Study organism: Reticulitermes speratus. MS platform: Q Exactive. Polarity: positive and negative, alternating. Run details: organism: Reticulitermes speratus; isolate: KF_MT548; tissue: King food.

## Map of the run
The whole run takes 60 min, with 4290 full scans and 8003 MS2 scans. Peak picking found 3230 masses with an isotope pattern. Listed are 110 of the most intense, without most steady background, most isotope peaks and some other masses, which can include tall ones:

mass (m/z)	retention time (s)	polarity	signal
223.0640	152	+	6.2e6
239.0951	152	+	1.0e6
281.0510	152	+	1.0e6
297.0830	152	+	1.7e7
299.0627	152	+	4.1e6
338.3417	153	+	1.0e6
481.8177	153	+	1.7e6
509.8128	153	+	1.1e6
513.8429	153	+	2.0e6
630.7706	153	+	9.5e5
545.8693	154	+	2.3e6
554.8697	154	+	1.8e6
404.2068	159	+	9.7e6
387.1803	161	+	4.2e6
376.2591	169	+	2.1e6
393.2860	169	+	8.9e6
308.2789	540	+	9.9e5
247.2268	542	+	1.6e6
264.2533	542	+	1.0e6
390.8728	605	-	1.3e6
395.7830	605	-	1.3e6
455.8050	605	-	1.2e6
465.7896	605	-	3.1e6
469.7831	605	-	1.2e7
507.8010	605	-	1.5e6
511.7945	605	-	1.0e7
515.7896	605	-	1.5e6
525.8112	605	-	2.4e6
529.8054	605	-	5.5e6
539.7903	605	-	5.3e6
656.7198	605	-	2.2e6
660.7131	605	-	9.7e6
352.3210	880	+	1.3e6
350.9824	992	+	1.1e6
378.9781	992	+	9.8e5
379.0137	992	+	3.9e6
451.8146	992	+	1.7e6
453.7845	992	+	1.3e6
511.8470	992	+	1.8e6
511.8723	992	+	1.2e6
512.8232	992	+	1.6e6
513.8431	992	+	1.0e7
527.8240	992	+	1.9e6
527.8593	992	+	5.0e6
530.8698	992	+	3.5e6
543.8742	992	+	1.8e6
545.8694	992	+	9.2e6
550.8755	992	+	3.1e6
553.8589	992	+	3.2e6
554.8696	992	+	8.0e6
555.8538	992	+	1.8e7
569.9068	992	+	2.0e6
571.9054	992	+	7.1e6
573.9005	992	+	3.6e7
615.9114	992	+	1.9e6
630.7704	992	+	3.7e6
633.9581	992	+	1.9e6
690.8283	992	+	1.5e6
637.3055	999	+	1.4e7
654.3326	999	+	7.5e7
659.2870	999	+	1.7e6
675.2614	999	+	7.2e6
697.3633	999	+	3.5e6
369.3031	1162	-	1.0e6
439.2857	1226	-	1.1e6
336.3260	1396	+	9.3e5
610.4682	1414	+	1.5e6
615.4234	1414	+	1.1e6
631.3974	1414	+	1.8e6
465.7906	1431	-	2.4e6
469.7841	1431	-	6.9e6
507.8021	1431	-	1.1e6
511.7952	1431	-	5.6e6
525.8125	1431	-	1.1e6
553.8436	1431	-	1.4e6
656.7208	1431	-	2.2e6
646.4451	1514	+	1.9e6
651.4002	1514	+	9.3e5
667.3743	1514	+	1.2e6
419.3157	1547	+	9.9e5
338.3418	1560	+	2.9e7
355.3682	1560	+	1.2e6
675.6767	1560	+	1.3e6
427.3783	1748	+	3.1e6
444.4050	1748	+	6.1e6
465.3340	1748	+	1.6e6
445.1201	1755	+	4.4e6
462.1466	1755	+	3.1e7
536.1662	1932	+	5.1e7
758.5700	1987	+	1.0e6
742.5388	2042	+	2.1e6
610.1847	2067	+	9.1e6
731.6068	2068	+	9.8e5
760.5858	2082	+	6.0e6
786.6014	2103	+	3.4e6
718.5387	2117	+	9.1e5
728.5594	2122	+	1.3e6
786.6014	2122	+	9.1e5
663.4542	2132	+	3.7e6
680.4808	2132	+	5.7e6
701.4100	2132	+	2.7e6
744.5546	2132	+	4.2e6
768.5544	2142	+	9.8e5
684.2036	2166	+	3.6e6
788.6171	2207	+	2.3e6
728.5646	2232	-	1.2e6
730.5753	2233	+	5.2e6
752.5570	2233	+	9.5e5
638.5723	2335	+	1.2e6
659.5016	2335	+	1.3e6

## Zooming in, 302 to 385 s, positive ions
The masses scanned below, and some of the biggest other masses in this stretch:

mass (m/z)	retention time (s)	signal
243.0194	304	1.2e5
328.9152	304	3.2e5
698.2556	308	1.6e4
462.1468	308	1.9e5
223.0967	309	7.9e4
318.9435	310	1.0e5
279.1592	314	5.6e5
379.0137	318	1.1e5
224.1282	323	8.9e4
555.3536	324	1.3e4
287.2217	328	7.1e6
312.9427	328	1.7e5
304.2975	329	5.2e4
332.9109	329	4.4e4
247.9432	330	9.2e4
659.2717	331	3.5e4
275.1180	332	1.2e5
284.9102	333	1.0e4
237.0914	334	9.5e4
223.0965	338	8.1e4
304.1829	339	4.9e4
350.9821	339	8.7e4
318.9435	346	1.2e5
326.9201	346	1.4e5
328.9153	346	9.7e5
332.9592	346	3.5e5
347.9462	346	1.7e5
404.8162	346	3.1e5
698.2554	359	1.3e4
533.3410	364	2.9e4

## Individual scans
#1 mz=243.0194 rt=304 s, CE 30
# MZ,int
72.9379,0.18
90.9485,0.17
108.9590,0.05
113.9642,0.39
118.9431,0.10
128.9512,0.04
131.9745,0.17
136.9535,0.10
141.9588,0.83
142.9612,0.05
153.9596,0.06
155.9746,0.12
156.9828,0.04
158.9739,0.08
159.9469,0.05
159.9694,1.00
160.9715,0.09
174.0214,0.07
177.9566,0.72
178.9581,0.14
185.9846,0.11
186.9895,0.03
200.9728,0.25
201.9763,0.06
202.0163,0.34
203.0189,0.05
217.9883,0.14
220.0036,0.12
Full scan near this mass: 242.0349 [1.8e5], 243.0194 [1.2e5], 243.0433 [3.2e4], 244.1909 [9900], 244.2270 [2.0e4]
Likely inorganic or metal-containing ion.

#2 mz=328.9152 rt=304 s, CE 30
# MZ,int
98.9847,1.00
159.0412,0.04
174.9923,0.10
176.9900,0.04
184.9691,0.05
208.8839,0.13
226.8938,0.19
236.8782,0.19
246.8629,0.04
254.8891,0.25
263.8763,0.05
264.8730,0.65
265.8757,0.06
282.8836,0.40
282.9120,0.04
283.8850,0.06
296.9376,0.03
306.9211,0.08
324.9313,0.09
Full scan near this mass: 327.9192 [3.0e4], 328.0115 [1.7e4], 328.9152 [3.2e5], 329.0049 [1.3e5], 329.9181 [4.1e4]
Likely inorganic or metal-containing ion.

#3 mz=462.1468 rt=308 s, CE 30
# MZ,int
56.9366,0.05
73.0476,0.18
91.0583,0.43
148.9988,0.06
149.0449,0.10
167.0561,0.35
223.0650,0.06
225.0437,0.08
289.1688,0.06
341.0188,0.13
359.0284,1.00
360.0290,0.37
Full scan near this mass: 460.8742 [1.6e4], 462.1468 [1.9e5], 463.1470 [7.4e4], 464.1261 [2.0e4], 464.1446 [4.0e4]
Likely siloxane background ion.

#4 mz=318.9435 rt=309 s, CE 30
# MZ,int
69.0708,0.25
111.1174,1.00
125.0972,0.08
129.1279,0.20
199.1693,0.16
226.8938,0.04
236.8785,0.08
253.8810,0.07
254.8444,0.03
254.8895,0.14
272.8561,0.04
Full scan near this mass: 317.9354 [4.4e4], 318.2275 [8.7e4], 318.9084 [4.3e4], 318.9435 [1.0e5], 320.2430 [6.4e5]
No confident match or formula. The spectrum may be mixed.

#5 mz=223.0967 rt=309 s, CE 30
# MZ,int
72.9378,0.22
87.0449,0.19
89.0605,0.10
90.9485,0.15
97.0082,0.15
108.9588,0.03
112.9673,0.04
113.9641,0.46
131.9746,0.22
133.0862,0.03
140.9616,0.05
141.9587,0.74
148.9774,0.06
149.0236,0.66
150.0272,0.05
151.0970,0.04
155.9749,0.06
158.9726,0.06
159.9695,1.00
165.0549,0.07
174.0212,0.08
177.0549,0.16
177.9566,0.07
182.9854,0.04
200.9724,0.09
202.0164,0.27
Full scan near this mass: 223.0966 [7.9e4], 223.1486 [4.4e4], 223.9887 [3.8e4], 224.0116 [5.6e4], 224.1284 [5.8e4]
The ion is C12H15O4+. Some main peaks are unassigned, so the spectrum may be mixed.

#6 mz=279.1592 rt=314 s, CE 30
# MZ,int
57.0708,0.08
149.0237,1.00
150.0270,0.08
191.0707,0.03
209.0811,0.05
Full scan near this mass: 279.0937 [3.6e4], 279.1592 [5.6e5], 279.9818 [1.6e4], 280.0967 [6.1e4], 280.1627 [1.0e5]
[M+H]+ of C16H22O4; a weak lead is Dibutyl phthalate, CCCCOC(=O)c1ccccc1C(=O)OCCCC or something close to it. Class: Benzene and substituted derivatives.
Peak assignments: 209.0811 C11H13O4+ loss of C5H10; 149.0237 C8H5O3+; 57.0708 C4H9+

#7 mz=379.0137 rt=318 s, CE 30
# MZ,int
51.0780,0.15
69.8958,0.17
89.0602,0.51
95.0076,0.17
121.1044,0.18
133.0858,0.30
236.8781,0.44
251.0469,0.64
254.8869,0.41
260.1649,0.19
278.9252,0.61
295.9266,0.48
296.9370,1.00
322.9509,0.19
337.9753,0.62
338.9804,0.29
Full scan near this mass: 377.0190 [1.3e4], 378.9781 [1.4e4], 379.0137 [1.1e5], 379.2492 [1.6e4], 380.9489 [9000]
Likely inorganic or metal-containing ion.

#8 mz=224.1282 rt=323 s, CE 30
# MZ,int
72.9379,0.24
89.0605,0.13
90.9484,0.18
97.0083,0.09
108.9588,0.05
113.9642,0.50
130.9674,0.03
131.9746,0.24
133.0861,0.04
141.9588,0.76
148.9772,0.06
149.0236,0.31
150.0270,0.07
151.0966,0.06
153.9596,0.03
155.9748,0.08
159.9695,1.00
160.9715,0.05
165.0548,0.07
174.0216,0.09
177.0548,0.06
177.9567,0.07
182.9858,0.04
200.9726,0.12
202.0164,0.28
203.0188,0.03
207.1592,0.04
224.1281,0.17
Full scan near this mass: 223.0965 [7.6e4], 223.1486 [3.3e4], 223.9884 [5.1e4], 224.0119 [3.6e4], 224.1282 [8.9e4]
Best ion formula, uncertain: C12H18NO3+. The call may need more than this one scan. Some main peaks are unassigned, so the spectrum may be mixed. The spectrum may be mixed.

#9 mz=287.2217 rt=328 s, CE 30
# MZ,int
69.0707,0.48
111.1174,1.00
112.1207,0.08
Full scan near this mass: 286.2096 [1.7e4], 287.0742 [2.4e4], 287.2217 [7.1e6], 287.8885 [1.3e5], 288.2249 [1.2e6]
C16H30O4, seen as [M+H]+. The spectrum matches 2,2,4-Trimethyl-1,3-pentadienol diisobutyrate, CC(C)C(=O)OCC(C)(C)C(OC(=O)C(C)C)C(C)C (MSI level 2). (Organic acids and derivatives / Carboxylic acids and derivatives).
Peak assignments: 111.1174 C8H15+; 69.0707 C5H9+

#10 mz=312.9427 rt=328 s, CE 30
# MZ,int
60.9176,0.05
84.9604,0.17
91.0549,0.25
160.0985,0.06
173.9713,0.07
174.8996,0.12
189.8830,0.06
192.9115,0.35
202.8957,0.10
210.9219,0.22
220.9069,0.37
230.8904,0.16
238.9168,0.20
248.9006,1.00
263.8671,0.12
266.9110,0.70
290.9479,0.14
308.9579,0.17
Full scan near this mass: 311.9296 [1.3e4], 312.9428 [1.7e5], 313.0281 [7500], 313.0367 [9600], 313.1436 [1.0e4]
Likely inorganic or metal-containing ion.

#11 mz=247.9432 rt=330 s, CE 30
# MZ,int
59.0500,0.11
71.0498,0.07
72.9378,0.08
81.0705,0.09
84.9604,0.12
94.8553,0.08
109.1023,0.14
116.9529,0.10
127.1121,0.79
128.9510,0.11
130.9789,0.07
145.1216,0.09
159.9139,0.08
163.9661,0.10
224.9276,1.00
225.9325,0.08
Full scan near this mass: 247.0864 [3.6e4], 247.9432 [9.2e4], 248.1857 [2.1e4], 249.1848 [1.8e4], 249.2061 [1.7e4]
Reads as iron adduct ion (FeC6H8O5S+).

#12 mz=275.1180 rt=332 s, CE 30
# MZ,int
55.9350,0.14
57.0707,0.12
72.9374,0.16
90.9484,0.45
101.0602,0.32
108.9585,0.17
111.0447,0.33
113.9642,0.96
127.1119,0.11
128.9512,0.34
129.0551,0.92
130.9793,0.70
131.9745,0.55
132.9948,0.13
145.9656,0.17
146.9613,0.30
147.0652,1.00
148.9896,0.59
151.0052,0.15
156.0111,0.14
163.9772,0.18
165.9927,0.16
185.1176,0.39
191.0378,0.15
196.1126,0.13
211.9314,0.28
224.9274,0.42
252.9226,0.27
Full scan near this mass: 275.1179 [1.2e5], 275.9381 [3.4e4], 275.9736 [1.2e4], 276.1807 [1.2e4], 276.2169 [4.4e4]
Reads as iron adduct ion (FeC11H25NO3+).

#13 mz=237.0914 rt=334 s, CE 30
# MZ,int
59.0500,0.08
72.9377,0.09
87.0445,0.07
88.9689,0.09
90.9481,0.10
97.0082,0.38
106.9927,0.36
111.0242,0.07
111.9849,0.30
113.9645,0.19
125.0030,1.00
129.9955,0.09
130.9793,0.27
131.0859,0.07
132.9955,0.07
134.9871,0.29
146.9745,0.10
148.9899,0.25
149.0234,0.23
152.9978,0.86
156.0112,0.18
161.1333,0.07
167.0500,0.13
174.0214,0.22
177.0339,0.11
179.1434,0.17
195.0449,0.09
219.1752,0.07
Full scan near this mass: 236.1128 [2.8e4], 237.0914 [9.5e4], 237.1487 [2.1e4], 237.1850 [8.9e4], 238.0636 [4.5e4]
Unknown. The spectrum may be mixed.

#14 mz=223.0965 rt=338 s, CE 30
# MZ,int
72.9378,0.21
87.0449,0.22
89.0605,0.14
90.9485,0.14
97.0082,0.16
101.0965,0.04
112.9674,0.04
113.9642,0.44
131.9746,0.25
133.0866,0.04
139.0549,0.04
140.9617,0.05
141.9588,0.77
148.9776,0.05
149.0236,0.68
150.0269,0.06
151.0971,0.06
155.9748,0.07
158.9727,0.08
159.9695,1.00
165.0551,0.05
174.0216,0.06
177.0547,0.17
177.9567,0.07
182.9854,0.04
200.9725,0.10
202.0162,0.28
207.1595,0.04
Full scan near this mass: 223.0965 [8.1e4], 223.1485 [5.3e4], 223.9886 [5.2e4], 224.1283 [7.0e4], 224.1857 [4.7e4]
The ion is C12H15O4+. Some main peaks are unassigned, so the spectrum may be mixed. The spectrum may be mixed.

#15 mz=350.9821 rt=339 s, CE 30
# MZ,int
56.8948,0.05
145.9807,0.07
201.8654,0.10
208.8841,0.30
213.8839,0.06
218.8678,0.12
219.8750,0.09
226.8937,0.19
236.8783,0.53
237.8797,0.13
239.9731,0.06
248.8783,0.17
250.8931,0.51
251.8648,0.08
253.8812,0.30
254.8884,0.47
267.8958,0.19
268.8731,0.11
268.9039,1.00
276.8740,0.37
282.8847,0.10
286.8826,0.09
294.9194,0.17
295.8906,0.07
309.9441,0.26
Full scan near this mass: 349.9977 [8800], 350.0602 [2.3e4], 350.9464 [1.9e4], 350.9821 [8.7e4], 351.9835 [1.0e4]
Likely inorganic or metal-containing ion.

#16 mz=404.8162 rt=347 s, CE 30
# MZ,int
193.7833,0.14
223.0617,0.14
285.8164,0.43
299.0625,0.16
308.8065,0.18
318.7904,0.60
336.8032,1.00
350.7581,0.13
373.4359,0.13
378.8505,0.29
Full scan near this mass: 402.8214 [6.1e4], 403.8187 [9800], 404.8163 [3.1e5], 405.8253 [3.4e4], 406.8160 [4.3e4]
Likely inorganic or metal-containing ion.

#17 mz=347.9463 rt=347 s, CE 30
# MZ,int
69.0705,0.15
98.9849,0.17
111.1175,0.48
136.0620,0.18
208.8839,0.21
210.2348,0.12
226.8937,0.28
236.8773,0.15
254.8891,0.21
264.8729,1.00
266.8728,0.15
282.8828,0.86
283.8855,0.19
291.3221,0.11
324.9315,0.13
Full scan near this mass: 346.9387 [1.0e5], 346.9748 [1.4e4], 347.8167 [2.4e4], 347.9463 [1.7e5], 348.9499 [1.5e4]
Likely inorganic or metal-containing ion.

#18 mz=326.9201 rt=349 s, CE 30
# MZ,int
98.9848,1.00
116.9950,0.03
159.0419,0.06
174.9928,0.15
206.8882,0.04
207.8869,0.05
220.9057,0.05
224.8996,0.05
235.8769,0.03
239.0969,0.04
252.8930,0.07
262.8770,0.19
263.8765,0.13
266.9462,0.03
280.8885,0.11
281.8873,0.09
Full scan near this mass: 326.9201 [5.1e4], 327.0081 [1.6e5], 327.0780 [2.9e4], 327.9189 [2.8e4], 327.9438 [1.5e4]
Likely inorganic or metal-containing ion. The spectrum may be mixed.

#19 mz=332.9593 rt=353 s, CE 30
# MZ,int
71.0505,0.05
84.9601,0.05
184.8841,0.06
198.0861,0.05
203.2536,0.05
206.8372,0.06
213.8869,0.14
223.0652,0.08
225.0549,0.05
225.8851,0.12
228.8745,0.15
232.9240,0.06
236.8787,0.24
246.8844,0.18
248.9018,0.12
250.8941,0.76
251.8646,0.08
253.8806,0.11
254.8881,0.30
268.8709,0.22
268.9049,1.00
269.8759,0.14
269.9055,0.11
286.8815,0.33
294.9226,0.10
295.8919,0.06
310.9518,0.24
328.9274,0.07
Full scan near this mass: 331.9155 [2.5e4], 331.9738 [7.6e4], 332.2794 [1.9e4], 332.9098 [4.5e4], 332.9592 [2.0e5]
Likely inorganic or metal-containing ion.

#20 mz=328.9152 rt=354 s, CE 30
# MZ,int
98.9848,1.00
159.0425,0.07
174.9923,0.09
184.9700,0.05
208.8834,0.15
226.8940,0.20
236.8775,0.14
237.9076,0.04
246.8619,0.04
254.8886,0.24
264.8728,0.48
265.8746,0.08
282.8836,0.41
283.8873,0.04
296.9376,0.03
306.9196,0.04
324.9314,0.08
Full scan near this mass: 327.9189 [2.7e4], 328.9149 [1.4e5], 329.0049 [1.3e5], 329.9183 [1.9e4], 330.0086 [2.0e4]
Likely inorganic or metal-containing ion.

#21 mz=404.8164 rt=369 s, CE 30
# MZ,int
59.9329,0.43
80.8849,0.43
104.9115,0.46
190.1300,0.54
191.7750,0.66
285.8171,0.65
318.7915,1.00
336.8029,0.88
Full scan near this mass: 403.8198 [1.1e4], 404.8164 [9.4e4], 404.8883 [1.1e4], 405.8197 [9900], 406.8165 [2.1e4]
Likely inorganic or metal-containing ion.

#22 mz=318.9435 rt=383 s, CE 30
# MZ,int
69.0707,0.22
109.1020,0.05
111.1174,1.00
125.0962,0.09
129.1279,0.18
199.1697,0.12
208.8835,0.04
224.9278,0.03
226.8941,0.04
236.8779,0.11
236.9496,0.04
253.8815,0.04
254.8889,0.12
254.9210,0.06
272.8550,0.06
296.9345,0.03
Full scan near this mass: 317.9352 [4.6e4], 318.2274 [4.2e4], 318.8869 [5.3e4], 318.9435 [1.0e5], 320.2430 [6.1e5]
Unassigned. The spectrum may be mixed.

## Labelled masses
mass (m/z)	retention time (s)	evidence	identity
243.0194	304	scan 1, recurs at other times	probably an inorganic or metal-containing ion (perhaps background, or a peak's tail)
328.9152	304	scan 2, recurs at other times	probably an inorganic or metal-containing ion (perhaps background, or a peak's tail)
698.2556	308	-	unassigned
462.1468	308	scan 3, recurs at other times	probably a siloxane background ion (perhaps background, or a peak's tail)
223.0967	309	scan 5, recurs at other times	probably C12H15O4+ (the spectrum may be mixed) (perhaps background, or a peak's tail)
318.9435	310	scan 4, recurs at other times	unassigned (perhaps background, or a peak's tail)
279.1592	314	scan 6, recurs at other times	tentatively Dibutyl phthalate or an isomer, C16H22O4 [M+H]+, usually a lab contaminant (perhaps background, or a peak's tail)
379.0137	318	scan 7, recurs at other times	probably an inorganic or metal-containing ion (perhaps background, or a peak's tail)
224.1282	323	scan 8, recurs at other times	tentatively C12H18NO3+ (the spectrum may be mixed) (perhaps background, or a peak's tail)
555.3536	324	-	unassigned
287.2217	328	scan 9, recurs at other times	putatively 2,2,4-Trimethyl-1,3-pentadienol diisobutyrate, C16H30O4 [M+H]+, usually a lab contaminant (perhaps background, or a peak's tail)
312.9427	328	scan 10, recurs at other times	probably an inorganic or metal-containing ion (perhaps background, or a peak's tail)
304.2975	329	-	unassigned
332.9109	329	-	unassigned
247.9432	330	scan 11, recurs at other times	probably an iron adduct ion (perhaps background, or a peak's tail)
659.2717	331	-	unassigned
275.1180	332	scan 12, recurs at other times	probably an iron adduct ion (perhaps background, or a peak's tail)
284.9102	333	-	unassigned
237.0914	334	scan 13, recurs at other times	unassigned (perhaps background, or a peak's tail)
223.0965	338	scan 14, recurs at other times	probably C12H15O4+ (the spectrum may be mixed) (perhaps background, or a peak's tail)
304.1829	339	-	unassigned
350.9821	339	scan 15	probably an inorganic or metal-containing ion
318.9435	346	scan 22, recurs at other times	unassigned (perhaps background, or a peak's tail)
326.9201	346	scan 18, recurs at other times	probably an inorganic or metal-containing ion (perhaps background, or a peak's tail)
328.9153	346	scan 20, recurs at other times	probably an inorganic or metal-containing ion (perhaps background, or a peak's tail)
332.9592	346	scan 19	probably an inorganic or metal-containing ion
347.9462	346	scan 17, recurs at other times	probably an inorganic or metal-containing ion (perhaps background, or a peak's tail)
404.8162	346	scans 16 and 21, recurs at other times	probably an inorganic or metal-containing ion (perhaps background, or a peak's tail)
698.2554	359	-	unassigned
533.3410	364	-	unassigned